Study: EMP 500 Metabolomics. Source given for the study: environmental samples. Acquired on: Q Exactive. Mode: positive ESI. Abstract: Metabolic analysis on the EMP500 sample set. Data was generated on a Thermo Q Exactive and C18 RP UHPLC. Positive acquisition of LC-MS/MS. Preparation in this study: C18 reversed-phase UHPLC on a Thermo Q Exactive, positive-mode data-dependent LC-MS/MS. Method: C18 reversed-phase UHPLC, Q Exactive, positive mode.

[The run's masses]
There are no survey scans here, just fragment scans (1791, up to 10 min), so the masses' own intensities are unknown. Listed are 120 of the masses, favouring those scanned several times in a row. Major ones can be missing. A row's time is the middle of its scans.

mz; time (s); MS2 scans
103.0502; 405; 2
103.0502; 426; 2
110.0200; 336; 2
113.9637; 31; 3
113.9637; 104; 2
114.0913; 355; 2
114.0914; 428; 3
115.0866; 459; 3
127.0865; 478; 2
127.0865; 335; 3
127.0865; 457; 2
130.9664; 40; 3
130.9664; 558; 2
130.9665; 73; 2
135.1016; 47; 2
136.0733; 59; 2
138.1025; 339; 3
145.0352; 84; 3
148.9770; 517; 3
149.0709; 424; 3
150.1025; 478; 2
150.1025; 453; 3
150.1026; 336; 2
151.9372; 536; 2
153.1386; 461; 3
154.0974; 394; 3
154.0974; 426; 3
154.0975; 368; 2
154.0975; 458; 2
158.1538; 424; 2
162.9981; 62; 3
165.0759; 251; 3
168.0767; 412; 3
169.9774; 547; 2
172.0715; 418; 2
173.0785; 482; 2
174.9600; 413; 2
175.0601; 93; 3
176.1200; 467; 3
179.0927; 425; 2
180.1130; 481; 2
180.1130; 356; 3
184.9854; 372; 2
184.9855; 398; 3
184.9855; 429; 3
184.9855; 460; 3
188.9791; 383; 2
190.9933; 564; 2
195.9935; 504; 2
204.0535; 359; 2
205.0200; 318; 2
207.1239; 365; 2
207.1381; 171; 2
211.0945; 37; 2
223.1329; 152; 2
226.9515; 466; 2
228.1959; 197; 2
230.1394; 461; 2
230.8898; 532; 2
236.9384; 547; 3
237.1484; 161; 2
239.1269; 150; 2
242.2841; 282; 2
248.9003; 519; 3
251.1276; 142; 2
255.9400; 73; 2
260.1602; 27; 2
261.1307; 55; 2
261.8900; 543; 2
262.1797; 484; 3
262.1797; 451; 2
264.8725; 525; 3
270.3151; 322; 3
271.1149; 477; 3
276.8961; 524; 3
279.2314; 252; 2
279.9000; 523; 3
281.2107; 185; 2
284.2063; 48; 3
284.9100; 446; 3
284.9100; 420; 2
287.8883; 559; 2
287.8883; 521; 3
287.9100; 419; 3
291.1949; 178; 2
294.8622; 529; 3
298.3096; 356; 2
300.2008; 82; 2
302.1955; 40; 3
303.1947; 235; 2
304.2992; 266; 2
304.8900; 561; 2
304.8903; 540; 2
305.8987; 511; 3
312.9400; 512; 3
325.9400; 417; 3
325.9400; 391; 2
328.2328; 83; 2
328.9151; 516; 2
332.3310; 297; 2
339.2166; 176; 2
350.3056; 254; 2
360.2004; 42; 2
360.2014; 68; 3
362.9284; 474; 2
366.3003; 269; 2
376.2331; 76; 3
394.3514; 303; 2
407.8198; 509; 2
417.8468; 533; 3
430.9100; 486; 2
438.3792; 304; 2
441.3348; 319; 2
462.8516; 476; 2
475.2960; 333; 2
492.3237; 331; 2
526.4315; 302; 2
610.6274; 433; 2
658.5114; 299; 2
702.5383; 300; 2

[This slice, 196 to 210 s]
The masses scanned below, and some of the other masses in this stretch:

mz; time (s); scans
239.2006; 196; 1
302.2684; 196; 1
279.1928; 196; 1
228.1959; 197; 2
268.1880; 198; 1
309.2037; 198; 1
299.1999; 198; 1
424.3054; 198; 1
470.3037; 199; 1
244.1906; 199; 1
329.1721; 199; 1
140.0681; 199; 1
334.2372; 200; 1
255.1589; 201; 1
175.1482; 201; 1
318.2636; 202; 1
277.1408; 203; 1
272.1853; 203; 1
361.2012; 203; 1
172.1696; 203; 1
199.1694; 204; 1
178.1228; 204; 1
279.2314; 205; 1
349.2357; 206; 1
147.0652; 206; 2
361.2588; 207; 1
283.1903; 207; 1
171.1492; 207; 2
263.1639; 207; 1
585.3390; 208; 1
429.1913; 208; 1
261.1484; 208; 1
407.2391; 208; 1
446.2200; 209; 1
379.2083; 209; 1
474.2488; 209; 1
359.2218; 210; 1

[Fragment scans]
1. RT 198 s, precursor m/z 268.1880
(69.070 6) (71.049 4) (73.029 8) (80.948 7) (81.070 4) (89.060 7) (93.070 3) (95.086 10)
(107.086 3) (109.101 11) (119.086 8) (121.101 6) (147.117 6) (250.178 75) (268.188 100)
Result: Ranked ion formulas (unconfirmed): C13H27NNaO3+, score 0.29. Losses from the precursor: H2O to 250.178. Low-mass fragments fit 89.060 C4H9O2+, 73.029 C3H5O2+, 71.049 C4H7O+, 69.070 C5H9+.

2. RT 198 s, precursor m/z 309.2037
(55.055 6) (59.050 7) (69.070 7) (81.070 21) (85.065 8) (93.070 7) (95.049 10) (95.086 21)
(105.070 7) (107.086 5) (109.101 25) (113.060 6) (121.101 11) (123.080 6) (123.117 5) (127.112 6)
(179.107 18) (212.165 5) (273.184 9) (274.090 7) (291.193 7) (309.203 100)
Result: Ion C16H30NaO4+, likely [M+Na]+ of C16H30O4; structure open. This scan alone may not settle the call. Estimated probability 0.85.
Annotated peaks:
309.203: C16H30NaO4+ precursor
291.193: C16H28NaO3+ (H2O lost)
127.112: C8H15O+
123.117: C9H15+
123.080: C8H11O+
121.101: C9H13+
113.060: C6H9O2+
109.101: C8H13+
107.086: C8H11+
105.070: C8H9+
95.086: C7H11+
95.049: C6H7O+
93.070: C7H9+
85.065: C5H9O+
81.070: C6H9+
69.070: C5H9+
59.050: C3H7O+
55.055: C4H7+

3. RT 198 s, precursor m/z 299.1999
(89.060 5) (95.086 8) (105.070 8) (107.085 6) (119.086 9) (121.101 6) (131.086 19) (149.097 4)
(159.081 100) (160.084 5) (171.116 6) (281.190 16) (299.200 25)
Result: The ion is C20H27O2+. Estimated probability 1.00.
Annotated peaks:
299.200: C20H27O2+ precursor
281.190: C20H25O+ (H2O lost)
171.116: C13H15+
159.081: C11H11O+
149.097: C10H13O+
131.086: C10H11+
121.101: C9H13+
119.086: C9H11+
107.085: C8H11+
105.070: C8H9+
95.086: C7H11+

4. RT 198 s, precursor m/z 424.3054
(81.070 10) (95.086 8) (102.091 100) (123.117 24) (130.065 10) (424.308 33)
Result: Ion C24H42NO5+, likely [M+H]+ of C24H41NO5; structure open. Estimated probability 0.87.
Annotated peaks:
424.308: C24H42NO5+ precursor
130.065: C9H8N+
123.117: C9H15+
102.091: C5H12NO+
95.086: C7H11+
81.070: C6H9+

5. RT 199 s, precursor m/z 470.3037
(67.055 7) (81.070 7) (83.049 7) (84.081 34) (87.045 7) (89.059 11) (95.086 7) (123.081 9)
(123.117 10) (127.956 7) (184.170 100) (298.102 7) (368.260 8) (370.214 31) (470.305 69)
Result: Ranked ion formulas (unconfirmed): C25H45NO5P+, score 0.22. Low-mass fragments fit 123.117 C9H15+, 123.081 C8H11O+, 95.086 C7H11+, 89.059 C4H9O2+, 87.045 C4H7O2+, 84.081 C5H10N+, 83.049 C5H7O+, 81.070 C6H9+, 67.055 C5H7+. Commonly read as 84.081 (lysine or pipecolate immonium), though other structures fit.

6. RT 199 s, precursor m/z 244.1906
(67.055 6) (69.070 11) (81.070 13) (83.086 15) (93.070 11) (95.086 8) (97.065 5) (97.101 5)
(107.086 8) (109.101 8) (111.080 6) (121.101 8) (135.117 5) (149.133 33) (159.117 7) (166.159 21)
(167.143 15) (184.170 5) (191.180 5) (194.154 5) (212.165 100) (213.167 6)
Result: The ion is C13H26NO3+. Estimated probability 1.00. Class: Fatty Acyls.
Annotated peaks:
212.165: C12H22NO2+ (CH4O lost)
194.154: C12H20NO+
184.170: C11H22NO+ (C2H4O2 lost)
167.143: C11H19O+ (C2H7NO2 lost)
166.159: C11H20N+ (C2H6O3 lost)
159.117: C12H15+
149.133: C11H17+
135.117: C10H15+
121.101: C9H13+
111.080: C7H11O+
109.101: C8H13+
107.086: C8H11+
97.101: C7H13+
97.065: C6H9O+
95.086: C7H11+
93.070: C7H9+
83.086: C6H11+
81.070: C6H9+
69.070: C5H9+
67.055: C5H7+

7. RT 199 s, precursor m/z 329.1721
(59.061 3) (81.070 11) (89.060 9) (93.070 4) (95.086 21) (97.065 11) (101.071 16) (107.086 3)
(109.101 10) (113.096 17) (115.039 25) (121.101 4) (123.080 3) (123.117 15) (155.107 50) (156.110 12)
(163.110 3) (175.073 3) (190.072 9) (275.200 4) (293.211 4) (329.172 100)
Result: Ion formula probably C18H26NaO4+. Estimated probability 0.51.
Annotated peaks:
329.172: C18H26NaO4+ precursor
175.073: C9H12NaO2+
163.110: C9H16NaO+
155.107: C9H15O2+
123.117: C9H15+
123.080: C8H11O+
121.101: C9H13+
115.039: C5H7O3+
113.096: C7H13O+
109.101: C8H13+
107.086: C8H11+
97.065: C6H9O+
95.086: C7H11+
93.070: C7H9+
81.070: C6H9+

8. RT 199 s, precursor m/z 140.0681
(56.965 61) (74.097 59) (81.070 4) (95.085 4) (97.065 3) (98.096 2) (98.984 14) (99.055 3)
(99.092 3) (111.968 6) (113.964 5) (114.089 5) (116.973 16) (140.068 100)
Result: No annotation.

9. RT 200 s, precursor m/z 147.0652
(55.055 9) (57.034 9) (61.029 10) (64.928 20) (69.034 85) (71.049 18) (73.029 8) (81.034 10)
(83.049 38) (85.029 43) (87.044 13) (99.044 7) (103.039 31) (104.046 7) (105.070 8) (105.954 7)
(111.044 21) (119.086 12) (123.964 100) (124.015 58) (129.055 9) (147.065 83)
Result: The ion is C6H11O4+. Estimated probability 1.00.
Chance of each structure:
Isosorbide, OC1COC2C(O)COC12 as [M+H]+ (0.21)
1,5-anhydro-glucitol, OCC1OCC(O)C(O)C1O as [M+H-H2O]+ (0.08)
Arabino-2-deoxyhexose, OCC1OC(O)CC(O)C1O as [M+H-H2O]+ (0.07)
2-[(1R)-1,2-dihydroxyethyl]oxolane-3,4-diol, OCC(O)C1OCC(O)C1O as [M+H-H2O]+ (0.05)
5-[(1R)-1,2-dihydroxyethyl]oxolane-2,4-diol, OCC(O)C1OC(O)CC1O as [M+H-H2O]+ (0.03)
something else (0.56)
Annotated peaks:
147.065: C6H11O4+ precursor
129.055: C6H9O3+ (H2O lost)
111.044: C6H7O2+ (2 H2O lost)
103.039: C4H7O3+ (C2H4O lost)
99.044: C5H7O2+ (CH4O2 lost)
87.044: C4H7O2+ (C2H4O2 lost)
85.029: C4H5O2+ (C2H6O2 lost)
83.049: C5H7O+ (CH2O2 + H2O lost)
81.034: C5H5O+
73.029: C3H5O2+ (C3H6O2 lost)
71.049: C4H7O+ (C2H4O3 lost)
69.034: C4H5O+ (C2H6O3 lost)
61.029: C2H5O2+ (C4H6O2 lost)
57.034: C3H5O+ (C3H6O3 lost)
55.055: C4H7+ (C2H4O4 lost)

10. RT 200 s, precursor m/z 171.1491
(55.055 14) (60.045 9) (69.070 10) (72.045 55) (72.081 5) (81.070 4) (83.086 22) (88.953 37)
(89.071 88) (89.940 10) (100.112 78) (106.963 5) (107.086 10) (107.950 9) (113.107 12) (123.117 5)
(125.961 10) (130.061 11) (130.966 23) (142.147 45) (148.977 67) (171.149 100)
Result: Ion C9H19N2O+, likely [M+H]+ of C9H18N2O; structure open. Estimated probability 0.89.
Chance of each structure for C9H18N2O [M+H]+:
3-Cyclohexyl-1,1-dimethylurea, CN(C)C(=O)NC1CCCCC1 (0.32)
1-Cyclohexyl-3-ethylurea, CCNC(=O)NC1CCCCC1 (0.04)
something else (0.64)
Annotated peaks:
171.149: C9H19N2O+ precursor
113.107: C6H13N2+ (C3H6O lost)
107.086: C8H11+
100.112: C6H14N+ (C3H5NO lost)
89.071: C3H9N2O+ (C6H10 lost)
83.086: C6H11+ (C3H8N2O lost)
81.070: C6H9+ (C3H10N2O lost)
72.081: C4H10N+ (C5H9NO lost)
72.045: C3H6NO+ (C6H13N lost)
69.070: C5H9+
60.045: C2H6NO+
55.055: C4H7+

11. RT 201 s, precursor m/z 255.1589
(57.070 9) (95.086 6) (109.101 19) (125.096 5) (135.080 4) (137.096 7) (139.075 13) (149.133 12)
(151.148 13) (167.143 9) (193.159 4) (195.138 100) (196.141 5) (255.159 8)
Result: The ion is C14H23O4+. Estimated probability 0.99.
Annotated peaks:
255.159: C14H23O4+ precursor
195.138: C12H19O2+ (C2H4O2 lost)
193.159: C13H21O+ (CH2O3 lost)
167.143: C11H19O+ (C3H4O3 lost)
151.148: C11H19+
149.133: C11H17+
139.075: C8H11O2+
137.096: C9H13O+
135.080: C9H11O+
125.096: C8H13O+
109.101: C8H13+
95.086: C7H11+
57.070: C4H9+

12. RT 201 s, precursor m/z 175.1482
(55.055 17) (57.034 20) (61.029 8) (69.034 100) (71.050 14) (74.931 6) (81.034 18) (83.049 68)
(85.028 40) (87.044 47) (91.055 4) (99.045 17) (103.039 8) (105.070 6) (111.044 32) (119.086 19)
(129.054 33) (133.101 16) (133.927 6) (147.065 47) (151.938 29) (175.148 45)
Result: Ion formula probably C13H19+. May be an in-source fragment. Much of the strong signal is not assigned to this ion.

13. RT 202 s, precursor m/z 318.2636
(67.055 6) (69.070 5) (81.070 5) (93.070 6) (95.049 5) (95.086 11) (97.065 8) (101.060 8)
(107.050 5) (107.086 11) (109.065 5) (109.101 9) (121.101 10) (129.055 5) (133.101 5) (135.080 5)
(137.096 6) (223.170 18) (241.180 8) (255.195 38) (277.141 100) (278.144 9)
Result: Low-mass fragments fit 109.101 C8H13+, 109.065 C7H9O+, 107.086 C8H11+, 107.050 C7H7O+, 101.060 C5H9O2+, 97.065 C6H9O+, 95.086 C7H11+, 95.049 C6H7O+, 93.070 C7H9+, 81.070 C6H9+, 67.055 C5H7+.

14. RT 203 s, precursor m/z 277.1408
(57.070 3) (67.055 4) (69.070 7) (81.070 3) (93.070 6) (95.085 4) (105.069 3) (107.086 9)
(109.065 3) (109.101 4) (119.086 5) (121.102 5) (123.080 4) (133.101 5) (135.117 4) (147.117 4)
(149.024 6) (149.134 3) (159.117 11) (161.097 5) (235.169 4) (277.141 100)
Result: Ion C14H22NaO4+, likely [M+Na]+ of C14H22O4; structure open. This scan alone may not settle the call. Estimated probability 0.80.
Annotated peaks:
277.141: C14H22NaO4+ precursor
161.097: C11H13O+
159.117: C12H15+
147.117: C11H15+
135.117: C10H15+
133.101: C10H13+
123.080: C8H11O+
121.102: C9H13+
119.086: C9H11+
109.101: C8H13+
109.065: C7H9O+
107.086: C8H11+
105.069: C8H9+
95.085: C7H11+
93.070: C7H9+
81.070: C6H9+
69.070: C5H9+
67.055: C5H7+
57.070: C4H9+

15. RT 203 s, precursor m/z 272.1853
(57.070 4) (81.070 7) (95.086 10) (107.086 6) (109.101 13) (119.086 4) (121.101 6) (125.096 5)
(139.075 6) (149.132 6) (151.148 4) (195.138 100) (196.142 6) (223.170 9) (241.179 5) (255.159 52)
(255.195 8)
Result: Comes out with scan 14, and the two masses fit one molecule, C14H22O4, as [M+Na]+ there and [M+NH4]+ here. The ion is then C14H26NO4+.
Annotated peaks:
255.159: C14H23O4+ (NH3 lost)
195.138: C12H19O2+ (C2H7NO2 lost)
151.148: C11H19+
149.132: C11H17+
139.075: C8H11O2+
125.096: C8H13O+
121.101: C9H13+
119.086: C9H11+
109.101: C8H13+
107.086: C8H11+
95.086: C7H11+
81.070: C6H9+
57.070: C4H9+

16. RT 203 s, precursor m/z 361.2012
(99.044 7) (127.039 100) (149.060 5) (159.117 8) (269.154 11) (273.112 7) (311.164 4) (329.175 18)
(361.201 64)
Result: The ion is C21H29O5+. Estimated probability 0.98.
Annotated peaks:
361.201: C21H29O5+ precursor
329.175: C20H25O4+ (CH4O lost)
311.164: C20H23O3+
273.112: C16H17O4+ (C5H12O lost)
269.154: C18H21O2+ (C3H8O3 lost)
159.117: C12H15+
149.060: C9H9O2+
127.039: C6H7O3+
99.044: C5H7O2+

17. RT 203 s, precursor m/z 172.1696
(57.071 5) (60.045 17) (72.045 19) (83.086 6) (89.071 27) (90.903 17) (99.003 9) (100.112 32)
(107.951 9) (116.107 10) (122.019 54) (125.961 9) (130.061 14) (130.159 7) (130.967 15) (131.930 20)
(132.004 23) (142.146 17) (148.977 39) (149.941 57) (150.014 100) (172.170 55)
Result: Ion C10H22NO+, likely [M+H]+ of C10H21NO; structure open. Much of the strong signal is not assigned to this ion.

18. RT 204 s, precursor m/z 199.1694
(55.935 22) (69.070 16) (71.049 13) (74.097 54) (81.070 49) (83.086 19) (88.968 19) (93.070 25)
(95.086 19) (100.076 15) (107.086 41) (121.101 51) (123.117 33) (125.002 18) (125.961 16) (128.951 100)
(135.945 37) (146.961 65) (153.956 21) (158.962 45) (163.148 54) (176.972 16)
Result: Ion C12H23O2+, likely [M+H]+ of C12H22O2; structure open. Much of the strong signal is not assigned to this ion.

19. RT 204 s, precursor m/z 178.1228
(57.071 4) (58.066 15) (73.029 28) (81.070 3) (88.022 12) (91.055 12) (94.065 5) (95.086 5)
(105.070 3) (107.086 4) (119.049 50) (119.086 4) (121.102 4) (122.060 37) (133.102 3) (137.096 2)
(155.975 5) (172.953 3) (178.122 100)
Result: The ion is C11H16NO+. Estimated probability 1.00.
Chance of each structure for C11H16NO [M]+:
trimethyl(phenacyl)azanium, C[N+](C)(C)CC(=O)c1ccccc1 (0.40)
(2-formylphenyl)methyl-trimethylazanium, C[N+](C)(C)Cc1ccccc1C=O (0.14)
(3-formylphenyl)methyl-trimethylazanium, C[N+](C)(C)Cc1cccc(C=O)c1 (0.10)
(4-formylphenyl)methyl-trimethylazanium, C[N+](C)(C)Cc1ccc(C=O)cc1 (0.03)
something else (0.33)
Annotated peaks:
178.122: C11H16NO+ precursor
137.096: C9H13O+ (C2H3N lost)
133.102: C10H13+ (CH3NO lost)
122.060: C7H8NO+ (C4H8 lost)
121.102: C9H13+ (C2H3NO lost)
119.086: C9H11+ (C2H5NO lost)
119.049: C8H7O+ (C3H9N lost)
107.086: C8H11+ (C3H5NO lost)
105.070: C8H9+ (C3H7NO lost)
95.086: C7H11+ (C4H5NO lost)
94.065: C6H8N+ (C5H8O lost)
91.055: C7H7+ (C4H9NO lost)
81.070: C6H9+ (C5H7NO lost)
58.066: C3H8N+
57.071: C4H9+

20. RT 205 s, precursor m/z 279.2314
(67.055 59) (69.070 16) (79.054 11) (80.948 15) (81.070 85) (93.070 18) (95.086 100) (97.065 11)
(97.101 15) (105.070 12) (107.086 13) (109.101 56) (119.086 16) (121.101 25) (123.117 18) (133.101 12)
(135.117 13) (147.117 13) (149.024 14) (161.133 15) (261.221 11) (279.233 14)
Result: The ion is C18H31O2+. Estimated probability 1.00. Class: Fatty Acyls.
Annotated peaks:
279.233: C18H31O2+ precursor
261.221: C18H29O+ (H2O lost)
161.133: C12H17+
147.117: C11H15+
135.117: C10H15+
133.101: C10H13+
123.117: C9H15+
121.101: C9H13+
119.086: C9H11+
109.101: C8H13+
107.086: C8H11+
105.070: C8H9+
97.101: C7H13+
97.065: C6H9O+
95.086: C7H11+
93.070: C7H9+
81.070: C6H9+
79.054: C6H7+
69.070: C5H9+
67.055: C5H7+

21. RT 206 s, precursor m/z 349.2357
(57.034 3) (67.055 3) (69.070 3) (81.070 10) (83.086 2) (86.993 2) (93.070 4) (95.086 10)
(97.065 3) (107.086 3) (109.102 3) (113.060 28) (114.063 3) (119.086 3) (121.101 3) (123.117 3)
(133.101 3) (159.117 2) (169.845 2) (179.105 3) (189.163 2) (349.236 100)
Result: Ion formula probably C21H33O4+. This scan alone may not settle the call. Estimated probability 0.67.
Annotated peaks:
349.236: C21H33O4+ precursor
189.163: C14H21+
159.117: C12H15+
133.101: C10H13+
123.117: C9H15+
121.101: C9H13+
119.086: C9H11+
113.060: C6H9O2+
109.102: C8H13+
107.086: C8H11+
97.065: C6H9O+
95.086: C7H11+
93.070: C7H9+
83.086: C6H11+
81.070: C6H9+
69.070: C5H9+
67.055: C5H7+
57.034: C3H5O+

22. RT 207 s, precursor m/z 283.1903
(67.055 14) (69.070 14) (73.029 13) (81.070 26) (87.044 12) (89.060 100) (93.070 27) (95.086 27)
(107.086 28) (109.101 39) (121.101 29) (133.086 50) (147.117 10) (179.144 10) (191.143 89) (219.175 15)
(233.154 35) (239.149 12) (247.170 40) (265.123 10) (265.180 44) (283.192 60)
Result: Ion C16H27O4+, likely [M+H]+ of C16H26O4; structure open. Estimated probability 0.92.
Annotated peaks:
283.192: C16H27O4+ precursor
265.180: C16H25O3+ (H2O lost)
247.170: C16H23O2+ (2 H2O lost)
233.154: C15H21O2+
219.175: C15H23O+ (CH2O2 + H2O lost)
191.143: C13H19O+ (C3H8O3 lost)
179.144: C12H19O+
147.117: C11H15+
121.101: C9H13+
109.101: C8H13+
107.086: C8H11+
95.086: C7H11+
93.070: C7H9+
87.044: C4H7O2+
81.070: C6H9+
73.029: C3H5O2+
69.070: C5H9+
67.055: C5H7+

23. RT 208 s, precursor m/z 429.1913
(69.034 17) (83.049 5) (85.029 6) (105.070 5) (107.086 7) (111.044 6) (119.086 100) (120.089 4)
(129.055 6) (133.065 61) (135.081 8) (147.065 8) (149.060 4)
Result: The ion is C24H29O7+. Estimated probability 0.94.
Annotated peaks:
149.060: C9H9O2+
147.065: C6H11O4+
135.081: C9H11O+
133.065: C9H9O+
129.055: C6H9O3+
119.086: C9H11+
111.044: C6H7O2+
107.086: C8H11+
105.070: C8H9+
85.029: C4H5O2+
83.049: C5H7O+
69.034: C4H5O+

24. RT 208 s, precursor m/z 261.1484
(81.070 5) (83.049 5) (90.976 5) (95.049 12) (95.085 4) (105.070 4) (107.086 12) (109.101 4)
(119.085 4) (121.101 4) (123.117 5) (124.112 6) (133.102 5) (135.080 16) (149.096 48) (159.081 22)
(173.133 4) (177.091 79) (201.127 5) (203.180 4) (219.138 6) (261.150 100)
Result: The ion is C16H21O3+. Estimated probability 0.99.
Annotated peaks:
261.150: C16H21O3+ precursor
219.138: C14H19O2+ (C2H2O lost)
201.127: C14H17O+ (C2H4O2 lost)
177.091: C11H13O2+ (C5H8O lost)
173.133: C13H17+ (C3H4O3 lost)
159.081: C11H11O+
149.096: C10H13O+
135.080: C9H11O+
133.102: C10H13+
123.117: C9H15+
121.101: C9H13+
119.085: C9H11+
109.101: C8H13+
107.086: C8H11+
105.070: C8H9+
95.085: C7H11+
95.049: C6H7O+
83.049: C5H7O+
81.070: C6H9+

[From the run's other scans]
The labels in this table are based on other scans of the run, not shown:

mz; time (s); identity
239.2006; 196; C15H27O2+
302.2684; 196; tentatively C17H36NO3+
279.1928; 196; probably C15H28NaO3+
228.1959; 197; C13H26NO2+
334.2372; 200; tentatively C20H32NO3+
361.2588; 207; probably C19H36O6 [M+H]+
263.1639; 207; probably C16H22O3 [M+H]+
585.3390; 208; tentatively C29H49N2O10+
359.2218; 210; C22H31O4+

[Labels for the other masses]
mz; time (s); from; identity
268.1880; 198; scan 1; unassigned
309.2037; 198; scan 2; probably C16H30O4 [M+Na]+
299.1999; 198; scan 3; C20H27O2+
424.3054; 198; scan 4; probably C24H41NO5 [M+H]+
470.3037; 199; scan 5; unassigned
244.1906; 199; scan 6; C13H26NO3+
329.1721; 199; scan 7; tentatively C18H26NaO4+
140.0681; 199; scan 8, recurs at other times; unassigned (perhaps background, or a peak's tail)
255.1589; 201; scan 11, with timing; probably [M+H]+ of the molecule that gives 277.1408 (C14H22O4)
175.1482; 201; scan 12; tentatively C13H19+ (the spectrum may be mixed)
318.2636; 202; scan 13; unassigned
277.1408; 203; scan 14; probably C14H22O4 [M+Na]+
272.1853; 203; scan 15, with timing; probably [M+NH4]+ of the molecule that gives 277.1408 (C14H22O4)
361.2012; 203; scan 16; C21H29O5+
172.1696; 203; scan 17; probably C10H21NO [M+H]+ (the spectrum may be mixed)
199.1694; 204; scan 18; probably C12H22O2 [M+H]+ (the spectrum may be mixed)
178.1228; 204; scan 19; C11H16NO+
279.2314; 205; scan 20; C18H31O2+
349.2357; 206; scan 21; tentatively C21H33O4+
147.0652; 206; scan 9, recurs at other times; C6H11O4+ (perhaps background, or a peak's tail)
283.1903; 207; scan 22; probably C16H26O4 [M+H]+
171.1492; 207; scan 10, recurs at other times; probably C9H18N2O [M+H]+ (perhaps background, or a peak's tail)
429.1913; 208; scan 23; C24H29O7+
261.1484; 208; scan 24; C16H21O3+
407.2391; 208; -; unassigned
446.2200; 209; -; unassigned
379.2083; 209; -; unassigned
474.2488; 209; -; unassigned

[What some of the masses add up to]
- At 203 s, 3 masses probably come from one molecule, C14H22O4: 277.1408 [M+Na]+, 255.1589 [M+H]+ and 272.1853 [M+NH4]+.